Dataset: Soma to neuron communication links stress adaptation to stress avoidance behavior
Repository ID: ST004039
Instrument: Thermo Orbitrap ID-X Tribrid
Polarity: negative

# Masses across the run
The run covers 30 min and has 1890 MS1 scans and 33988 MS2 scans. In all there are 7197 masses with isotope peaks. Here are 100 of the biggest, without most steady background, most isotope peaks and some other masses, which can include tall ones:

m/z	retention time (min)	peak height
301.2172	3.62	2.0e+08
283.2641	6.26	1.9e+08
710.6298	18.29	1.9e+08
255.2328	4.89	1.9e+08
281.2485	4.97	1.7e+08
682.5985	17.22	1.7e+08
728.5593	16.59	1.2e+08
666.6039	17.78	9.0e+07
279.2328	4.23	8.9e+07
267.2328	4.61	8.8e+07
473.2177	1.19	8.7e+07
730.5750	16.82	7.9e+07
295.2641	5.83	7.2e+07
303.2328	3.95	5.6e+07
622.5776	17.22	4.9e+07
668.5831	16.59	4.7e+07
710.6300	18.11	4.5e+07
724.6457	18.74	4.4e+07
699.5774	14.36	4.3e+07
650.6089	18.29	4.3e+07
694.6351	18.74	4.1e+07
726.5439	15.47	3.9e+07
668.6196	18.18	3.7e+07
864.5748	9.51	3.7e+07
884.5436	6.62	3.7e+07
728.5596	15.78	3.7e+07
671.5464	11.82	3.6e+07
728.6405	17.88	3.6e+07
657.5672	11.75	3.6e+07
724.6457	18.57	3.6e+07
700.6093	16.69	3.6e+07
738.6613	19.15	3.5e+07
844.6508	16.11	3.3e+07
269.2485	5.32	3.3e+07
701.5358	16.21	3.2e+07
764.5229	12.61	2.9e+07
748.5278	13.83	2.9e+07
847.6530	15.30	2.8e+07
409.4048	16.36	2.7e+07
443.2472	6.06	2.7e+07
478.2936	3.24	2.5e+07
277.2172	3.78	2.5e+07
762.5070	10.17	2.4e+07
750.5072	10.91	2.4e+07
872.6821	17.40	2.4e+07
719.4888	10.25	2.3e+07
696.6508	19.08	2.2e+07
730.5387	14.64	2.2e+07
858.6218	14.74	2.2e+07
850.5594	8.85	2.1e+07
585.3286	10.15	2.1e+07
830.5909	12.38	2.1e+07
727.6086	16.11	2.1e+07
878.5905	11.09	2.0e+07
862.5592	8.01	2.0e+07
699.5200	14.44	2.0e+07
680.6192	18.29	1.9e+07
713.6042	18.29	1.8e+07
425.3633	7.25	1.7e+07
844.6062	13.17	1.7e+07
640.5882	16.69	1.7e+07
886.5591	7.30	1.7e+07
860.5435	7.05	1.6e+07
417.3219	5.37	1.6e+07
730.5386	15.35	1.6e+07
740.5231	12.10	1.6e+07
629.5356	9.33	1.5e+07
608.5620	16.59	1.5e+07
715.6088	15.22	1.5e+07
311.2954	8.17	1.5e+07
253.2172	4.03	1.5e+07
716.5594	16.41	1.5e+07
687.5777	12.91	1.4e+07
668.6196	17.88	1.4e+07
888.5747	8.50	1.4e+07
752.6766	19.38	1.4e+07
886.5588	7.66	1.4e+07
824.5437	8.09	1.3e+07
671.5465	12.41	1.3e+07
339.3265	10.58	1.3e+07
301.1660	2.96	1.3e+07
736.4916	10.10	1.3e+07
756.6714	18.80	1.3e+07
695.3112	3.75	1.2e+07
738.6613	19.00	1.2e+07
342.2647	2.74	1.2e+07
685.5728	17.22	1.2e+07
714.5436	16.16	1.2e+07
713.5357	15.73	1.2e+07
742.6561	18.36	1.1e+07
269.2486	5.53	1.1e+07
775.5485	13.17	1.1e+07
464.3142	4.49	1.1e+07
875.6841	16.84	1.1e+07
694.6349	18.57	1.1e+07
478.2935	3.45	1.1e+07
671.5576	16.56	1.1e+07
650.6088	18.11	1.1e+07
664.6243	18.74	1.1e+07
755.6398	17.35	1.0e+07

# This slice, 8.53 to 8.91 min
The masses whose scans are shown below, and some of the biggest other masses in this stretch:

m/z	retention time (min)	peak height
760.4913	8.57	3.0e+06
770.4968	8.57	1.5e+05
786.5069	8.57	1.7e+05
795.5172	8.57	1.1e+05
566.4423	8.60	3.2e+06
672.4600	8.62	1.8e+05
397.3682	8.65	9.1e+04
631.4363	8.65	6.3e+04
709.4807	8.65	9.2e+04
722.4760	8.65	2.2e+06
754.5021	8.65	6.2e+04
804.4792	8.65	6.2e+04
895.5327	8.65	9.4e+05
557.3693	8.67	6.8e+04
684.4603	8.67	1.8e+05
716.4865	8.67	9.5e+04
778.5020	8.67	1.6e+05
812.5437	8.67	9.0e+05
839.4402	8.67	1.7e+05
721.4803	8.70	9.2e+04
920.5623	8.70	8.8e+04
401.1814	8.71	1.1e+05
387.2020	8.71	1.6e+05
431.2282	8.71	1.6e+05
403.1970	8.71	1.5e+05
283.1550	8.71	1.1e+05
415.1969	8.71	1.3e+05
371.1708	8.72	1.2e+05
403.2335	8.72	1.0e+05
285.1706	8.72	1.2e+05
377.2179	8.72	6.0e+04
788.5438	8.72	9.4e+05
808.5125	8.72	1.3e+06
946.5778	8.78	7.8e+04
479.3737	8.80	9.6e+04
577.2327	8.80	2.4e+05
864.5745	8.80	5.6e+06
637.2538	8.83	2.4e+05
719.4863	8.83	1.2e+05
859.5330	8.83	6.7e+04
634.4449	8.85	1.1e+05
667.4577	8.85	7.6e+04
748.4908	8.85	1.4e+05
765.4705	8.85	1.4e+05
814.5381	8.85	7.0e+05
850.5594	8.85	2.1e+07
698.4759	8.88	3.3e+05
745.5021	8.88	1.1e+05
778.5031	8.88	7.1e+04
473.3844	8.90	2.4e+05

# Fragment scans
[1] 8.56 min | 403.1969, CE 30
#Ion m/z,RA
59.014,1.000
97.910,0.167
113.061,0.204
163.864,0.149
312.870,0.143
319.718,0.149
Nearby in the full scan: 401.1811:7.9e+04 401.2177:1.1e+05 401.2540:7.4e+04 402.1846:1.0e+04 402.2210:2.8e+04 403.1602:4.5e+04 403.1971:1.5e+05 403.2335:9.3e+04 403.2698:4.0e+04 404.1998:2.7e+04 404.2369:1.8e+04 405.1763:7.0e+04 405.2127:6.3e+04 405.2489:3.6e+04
Tentative composition C19H31O9-. Confidence 0.65. The spectrum may be mixed.
Assigned peaks: m/z 113.061 C6H9O2-; m/z 59.014 C2H3O2-

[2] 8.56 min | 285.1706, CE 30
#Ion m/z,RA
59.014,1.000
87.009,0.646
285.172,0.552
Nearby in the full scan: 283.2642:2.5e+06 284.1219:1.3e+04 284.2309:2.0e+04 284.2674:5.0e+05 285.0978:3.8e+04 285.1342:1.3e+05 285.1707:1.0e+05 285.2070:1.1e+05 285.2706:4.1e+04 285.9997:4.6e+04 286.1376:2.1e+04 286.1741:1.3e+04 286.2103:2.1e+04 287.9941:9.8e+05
Composition C15H25O5-; not identified further. Confidence 0.93.
Assigned peaks: m/z 285.172 C15H25O5- precursor; m/z 87.009 C3H3O3-; m/z 59.014 C2H3O2-

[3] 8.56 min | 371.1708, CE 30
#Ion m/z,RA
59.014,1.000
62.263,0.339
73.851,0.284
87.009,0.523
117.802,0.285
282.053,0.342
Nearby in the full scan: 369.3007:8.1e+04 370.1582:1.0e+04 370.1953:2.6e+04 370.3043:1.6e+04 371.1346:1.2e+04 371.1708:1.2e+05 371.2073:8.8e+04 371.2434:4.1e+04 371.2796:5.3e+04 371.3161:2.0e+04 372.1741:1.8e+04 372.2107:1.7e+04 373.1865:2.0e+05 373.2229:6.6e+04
Composition C18H27O8-; not identified further. Confidence 0.90. The spectrum may be mixed.
Assigned peaks: m/z 87.009 C3H3O3-; m/z 59.014 C2H3O2-

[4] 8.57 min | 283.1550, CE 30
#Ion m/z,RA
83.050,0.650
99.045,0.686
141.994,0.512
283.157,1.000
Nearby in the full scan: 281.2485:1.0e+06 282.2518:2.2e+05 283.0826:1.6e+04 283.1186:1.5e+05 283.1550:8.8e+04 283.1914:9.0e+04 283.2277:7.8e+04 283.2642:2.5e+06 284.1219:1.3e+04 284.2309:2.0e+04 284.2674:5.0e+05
Tentative composition C15H23O5-. Confidence 0.88. The spectrum may be mixed.
Assigned peaks: m/z 283.157 C15H23O5- precursor; m/z 99.045 C5H7O2-; m/z 83.050 C5H7O-

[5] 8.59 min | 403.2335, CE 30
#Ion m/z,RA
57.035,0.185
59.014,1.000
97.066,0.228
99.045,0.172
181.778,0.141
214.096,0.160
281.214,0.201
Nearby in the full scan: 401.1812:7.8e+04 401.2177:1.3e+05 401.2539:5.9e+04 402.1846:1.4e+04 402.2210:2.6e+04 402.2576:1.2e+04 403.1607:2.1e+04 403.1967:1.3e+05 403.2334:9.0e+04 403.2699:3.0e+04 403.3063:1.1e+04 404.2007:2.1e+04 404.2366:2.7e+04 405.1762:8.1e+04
Composition C20H35O8-; not identified further. Confidence 0.95.
Assigned peaks: m/z 99.045 C5H7O2-; m/z 97.066 C6H9O-; m/z 59.014 C2H3O2-; m/z 57.035 C3H5O-

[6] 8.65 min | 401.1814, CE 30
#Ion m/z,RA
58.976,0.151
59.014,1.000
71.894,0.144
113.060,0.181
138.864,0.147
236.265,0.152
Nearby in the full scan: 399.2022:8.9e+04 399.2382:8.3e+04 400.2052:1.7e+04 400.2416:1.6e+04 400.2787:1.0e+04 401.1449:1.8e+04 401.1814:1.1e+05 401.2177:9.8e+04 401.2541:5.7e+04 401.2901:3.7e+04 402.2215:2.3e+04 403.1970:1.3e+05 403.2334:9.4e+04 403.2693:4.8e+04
Tentative composition C19H29O9-. Confidence 0.65. The spectrum may be mixed.
Assigned peaks: m/z 113.060 C6H9O2-; m/z 59.014 C2H3O2-

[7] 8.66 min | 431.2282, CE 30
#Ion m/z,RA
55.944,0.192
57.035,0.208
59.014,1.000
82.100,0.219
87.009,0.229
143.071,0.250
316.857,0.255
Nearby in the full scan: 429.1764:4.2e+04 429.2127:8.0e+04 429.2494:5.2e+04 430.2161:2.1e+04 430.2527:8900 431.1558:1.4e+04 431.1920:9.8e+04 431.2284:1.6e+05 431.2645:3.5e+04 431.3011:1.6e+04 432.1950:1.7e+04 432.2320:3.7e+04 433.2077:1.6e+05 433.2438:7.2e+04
Composition C21H35O9-; not identified further. Confidence 0.96.
Assigned peaks: m/z 143.071 C7H11O3-; m/z 87.009 C3H3O3-; m/z 59.014 C2H3O2-; m/z 57.035 C3H5O-

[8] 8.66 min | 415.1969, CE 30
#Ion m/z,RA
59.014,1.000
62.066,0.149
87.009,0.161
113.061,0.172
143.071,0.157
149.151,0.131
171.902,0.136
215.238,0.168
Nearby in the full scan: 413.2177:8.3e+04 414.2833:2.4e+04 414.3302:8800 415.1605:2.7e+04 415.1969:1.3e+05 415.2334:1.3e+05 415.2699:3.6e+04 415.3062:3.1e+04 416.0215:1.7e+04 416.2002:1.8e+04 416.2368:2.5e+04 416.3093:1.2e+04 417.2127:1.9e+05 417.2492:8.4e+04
Composition C20H31O9-; not identified further. Confidence 0.98.
Assigned peaks: m/z 143.071 C7H11O3-; m/z 113.061 C6H9O2-; m/z 87.009 C3H3O3-; m/z 59.014 C2H3O2-

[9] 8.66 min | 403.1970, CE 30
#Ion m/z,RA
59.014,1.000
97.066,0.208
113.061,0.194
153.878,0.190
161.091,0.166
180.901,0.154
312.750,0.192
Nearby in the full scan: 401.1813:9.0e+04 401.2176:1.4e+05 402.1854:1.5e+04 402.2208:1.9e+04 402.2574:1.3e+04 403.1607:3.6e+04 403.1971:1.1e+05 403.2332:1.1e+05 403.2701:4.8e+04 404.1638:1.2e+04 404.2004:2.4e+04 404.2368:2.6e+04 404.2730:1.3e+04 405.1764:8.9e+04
Composition C19H31O9-; not identified further. Confidence 0.99.
Assigned peaks: m/z 113.061 C6H9O2-; m/z 97.066 C6H9O-; m/z 59.014 C2H3O2-

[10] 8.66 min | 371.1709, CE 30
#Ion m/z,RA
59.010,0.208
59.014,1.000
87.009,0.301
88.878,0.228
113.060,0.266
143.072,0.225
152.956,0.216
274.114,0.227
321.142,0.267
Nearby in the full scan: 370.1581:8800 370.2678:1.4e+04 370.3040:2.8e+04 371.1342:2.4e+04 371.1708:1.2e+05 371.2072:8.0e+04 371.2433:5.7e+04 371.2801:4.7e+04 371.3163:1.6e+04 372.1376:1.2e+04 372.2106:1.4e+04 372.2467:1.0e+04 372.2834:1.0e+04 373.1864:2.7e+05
Tentative composition C18H27O8-. This scan alone may not settle the call. Confidence 0.89. The spectrum may be mixed.
Assigned peaks: m/z 143.072 C7H11O3-; m/z 113.060 C6H9O2-; m/z 87.009 C3H3O3-; m/z 59.014 C2H3O2-

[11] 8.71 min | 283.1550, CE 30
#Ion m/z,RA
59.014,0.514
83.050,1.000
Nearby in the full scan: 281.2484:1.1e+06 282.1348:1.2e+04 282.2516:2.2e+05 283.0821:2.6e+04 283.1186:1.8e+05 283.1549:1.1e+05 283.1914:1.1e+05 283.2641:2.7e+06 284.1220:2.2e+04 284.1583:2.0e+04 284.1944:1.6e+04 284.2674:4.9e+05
Composition C15H23O5-; not identified further. Confidence 0.98.
Assigned peaks: m/z 83.050 C5H7O-; m/z 59.014 C2H3O2-

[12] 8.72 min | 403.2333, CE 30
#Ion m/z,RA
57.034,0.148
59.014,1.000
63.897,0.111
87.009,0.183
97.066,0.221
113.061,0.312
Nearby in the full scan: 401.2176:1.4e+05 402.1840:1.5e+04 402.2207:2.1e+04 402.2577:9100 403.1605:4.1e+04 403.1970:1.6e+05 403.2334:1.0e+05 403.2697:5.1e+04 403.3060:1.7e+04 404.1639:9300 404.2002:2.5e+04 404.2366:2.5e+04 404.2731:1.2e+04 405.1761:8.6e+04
Composition C20H35O8-; not identified further. Confidence 0.98.
Assigned peaks: m/z 113.061 C6H9O2-; m/z 97.066 C6H9O-; m/z 87.009 C3H3O3-; m/z 59.014 C2H3O2-; m/z 57.034 C3H5O-

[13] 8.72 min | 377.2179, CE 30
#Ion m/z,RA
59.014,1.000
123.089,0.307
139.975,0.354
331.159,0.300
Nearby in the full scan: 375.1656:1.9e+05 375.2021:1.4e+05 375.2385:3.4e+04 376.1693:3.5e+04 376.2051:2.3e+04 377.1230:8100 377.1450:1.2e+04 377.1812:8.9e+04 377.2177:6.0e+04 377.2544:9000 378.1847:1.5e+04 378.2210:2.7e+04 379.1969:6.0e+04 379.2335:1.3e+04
Tentative composition C18H33O8-. This scan alone may not settle the call. Confidence 0.83. The spectrum may be mixed.
Assigned peaks: m/z 59.014 C2H3O2-

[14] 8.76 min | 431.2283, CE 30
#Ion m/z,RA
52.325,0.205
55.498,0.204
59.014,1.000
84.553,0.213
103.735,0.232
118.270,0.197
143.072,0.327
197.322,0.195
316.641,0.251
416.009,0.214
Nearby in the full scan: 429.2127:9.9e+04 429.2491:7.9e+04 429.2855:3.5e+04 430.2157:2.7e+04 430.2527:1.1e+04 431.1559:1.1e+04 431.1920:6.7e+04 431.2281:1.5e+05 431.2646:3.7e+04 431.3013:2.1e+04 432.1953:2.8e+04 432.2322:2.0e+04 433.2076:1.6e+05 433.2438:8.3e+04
Tentative composition C21H35O9-. Much of the strong signal is not assigned to this ion.

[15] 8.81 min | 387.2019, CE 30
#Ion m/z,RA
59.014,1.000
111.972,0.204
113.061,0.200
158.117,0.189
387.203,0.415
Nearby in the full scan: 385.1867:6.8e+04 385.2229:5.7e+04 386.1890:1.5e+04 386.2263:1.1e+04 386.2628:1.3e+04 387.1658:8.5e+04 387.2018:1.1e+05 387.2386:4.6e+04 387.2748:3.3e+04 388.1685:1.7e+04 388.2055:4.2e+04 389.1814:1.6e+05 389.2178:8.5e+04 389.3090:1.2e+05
Tentative composition C19H31O8-. Confidence 0.85. The spectrum may be mixed.
Assigned peaks: m/z 387.203 C19H31O8- precursor; m/z 113.061 C6H9O2-; m/z 59.014 C2H3O2-

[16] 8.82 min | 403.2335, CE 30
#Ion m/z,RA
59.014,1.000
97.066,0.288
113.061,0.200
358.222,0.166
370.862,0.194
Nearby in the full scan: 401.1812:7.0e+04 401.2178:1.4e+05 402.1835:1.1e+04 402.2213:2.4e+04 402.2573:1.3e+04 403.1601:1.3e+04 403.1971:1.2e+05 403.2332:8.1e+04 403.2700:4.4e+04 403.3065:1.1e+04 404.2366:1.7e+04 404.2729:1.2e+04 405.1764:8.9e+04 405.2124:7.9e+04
Composition C20H35O8-; not identified further. Confidence 0.92.
Assigned peaks: m/z 113.061 C6H9O2-; m/z 97.066 C6H9O-; m/z 59.014 C2H3O2-

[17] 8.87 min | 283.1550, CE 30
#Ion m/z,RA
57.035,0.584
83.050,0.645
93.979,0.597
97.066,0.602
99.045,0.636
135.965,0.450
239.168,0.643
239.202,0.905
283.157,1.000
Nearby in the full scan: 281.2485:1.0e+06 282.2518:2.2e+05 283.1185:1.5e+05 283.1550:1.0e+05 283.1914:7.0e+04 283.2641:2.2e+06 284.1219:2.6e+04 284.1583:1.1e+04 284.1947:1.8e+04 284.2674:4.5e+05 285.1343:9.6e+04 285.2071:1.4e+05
Composition C15H23O5-; not identified further. This scan alone may not settle the call. The spectrum may be mixed.

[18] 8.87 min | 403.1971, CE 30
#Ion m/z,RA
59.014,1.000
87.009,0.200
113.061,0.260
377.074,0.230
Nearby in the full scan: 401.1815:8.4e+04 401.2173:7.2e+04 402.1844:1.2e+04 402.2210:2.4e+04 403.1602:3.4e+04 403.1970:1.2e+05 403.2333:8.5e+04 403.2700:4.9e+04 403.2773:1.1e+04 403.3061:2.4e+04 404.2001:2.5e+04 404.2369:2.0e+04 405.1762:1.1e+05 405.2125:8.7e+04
Tentative composition C19H31O9-. Confidence 0.88. The spectrum may be mixed.
Assigned peaks: m/z 113.061 C6H9O2-; m/z 87.009 C3H3O3-; m/z 59.014 C2H3O2-

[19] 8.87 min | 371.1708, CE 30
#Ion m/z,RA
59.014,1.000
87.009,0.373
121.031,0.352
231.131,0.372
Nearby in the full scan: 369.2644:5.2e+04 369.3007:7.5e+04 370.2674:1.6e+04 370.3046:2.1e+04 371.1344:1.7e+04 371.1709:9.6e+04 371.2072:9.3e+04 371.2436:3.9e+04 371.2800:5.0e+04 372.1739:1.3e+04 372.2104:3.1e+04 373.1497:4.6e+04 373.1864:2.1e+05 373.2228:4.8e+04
Tentative composition C18H27O8-. Confidence 0.64. The spectrum may be mixed.
Assigned peaks: m/z 87.009 C3H3O3-; m/z 59.014 C2H3O2-

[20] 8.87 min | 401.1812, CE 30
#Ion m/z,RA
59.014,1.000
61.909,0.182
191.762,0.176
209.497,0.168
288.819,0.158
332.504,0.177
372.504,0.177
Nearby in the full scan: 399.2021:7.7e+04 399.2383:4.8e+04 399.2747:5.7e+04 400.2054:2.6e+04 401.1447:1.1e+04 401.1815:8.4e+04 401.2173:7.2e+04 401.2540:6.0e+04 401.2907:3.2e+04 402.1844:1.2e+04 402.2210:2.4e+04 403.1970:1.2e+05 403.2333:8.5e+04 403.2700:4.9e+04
Tentative composition C19H29O9-. Much of the strong signal is not assigned to this ion. The spectrum may be mixed.

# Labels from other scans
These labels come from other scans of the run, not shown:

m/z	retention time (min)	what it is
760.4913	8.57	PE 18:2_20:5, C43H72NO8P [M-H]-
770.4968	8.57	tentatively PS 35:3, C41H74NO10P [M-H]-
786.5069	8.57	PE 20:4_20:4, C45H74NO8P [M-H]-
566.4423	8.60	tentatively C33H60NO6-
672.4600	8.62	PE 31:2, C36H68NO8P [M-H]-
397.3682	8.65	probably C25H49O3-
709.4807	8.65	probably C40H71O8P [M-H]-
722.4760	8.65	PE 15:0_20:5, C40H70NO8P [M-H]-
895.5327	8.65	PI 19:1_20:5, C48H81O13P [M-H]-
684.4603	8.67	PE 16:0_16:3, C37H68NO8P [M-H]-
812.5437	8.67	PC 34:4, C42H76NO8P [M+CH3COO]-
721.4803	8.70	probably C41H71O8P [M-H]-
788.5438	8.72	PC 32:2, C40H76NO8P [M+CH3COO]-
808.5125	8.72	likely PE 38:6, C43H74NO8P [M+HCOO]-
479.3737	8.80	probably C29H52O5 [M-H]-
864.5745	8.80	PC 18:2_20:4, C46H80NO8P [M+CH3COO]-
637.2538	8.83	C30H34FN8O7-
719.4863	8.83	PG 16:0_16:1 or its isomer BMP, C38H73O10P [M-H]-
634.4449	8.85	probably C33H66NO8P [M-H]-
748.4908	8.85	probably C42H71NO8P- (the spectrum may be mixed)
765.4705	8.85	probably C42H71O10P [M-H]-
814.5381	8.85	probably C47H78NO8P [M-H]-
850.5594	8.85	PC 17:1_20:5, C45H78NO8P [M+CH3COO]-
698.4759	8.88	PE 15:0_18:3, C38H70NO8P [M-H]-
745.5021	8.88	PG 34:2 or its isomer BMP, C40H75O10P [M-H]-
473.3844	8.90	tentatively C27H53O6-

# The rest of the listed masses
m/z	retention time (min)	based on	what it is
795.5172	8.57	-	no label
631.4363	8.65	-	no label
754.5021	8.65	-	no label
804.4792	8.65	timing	probably [M-H+CH3COONa]- of the molecule that gives 722.4760 (PE 15:0_20:5)
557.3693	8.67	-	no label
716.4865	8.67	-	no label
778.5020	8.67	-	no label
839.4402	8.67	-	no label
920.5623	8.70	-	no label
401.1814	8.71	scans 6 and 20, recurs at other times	tentatively C19H29O9- (the spectrum may be mixed) (perhaps background, or a peak's tail)
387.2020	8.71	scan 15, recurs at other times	tentatively C19H31O8- (the spectrum may be mixed) (perhaps background, or a peak's tail)
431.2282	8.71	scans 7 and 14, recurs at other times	C21H35O9- (perhaps background, or a peak's tail)
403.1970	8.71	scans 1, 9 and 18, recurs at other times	tentatively C19H31O9- (the spectrum may be mixed) (perhaps background, or a peak's tail)
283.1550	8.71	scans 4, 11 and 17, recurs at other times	tentatively C15H23O5- (the spectrum may be mixed) (perhaps background, or a peak's tail)
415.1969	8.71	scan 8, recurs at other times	C20H31O9- (perhaps background, or a peak's tail)
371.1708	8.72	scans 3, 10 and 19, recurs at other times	C18H27O8- (the spectrum may be mixed) (perhaps background, or a peak's tail)
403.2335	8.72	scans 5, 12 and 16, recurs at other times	C20H35O8- (perhaps background, or a peak's tail)
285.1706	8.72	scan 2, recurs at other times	C15H25O5- (perhaps background, or a peak's tail)
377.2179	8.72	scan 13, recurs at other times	tentatively C18H33O8- (the spectrum may be mixed) (perhaps background, or a peak's tail)
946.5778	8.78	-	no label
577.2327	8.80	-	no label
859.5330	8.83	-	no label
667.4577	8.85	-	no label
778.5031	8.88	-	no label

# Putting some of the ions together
- At 8.65 min, 2 masses probably come from one molecule, PE 15:0_20:5 (C40H70NO8P): 722.4760 [M-H]- and 804.4792 [M-H+CH3COONa]-.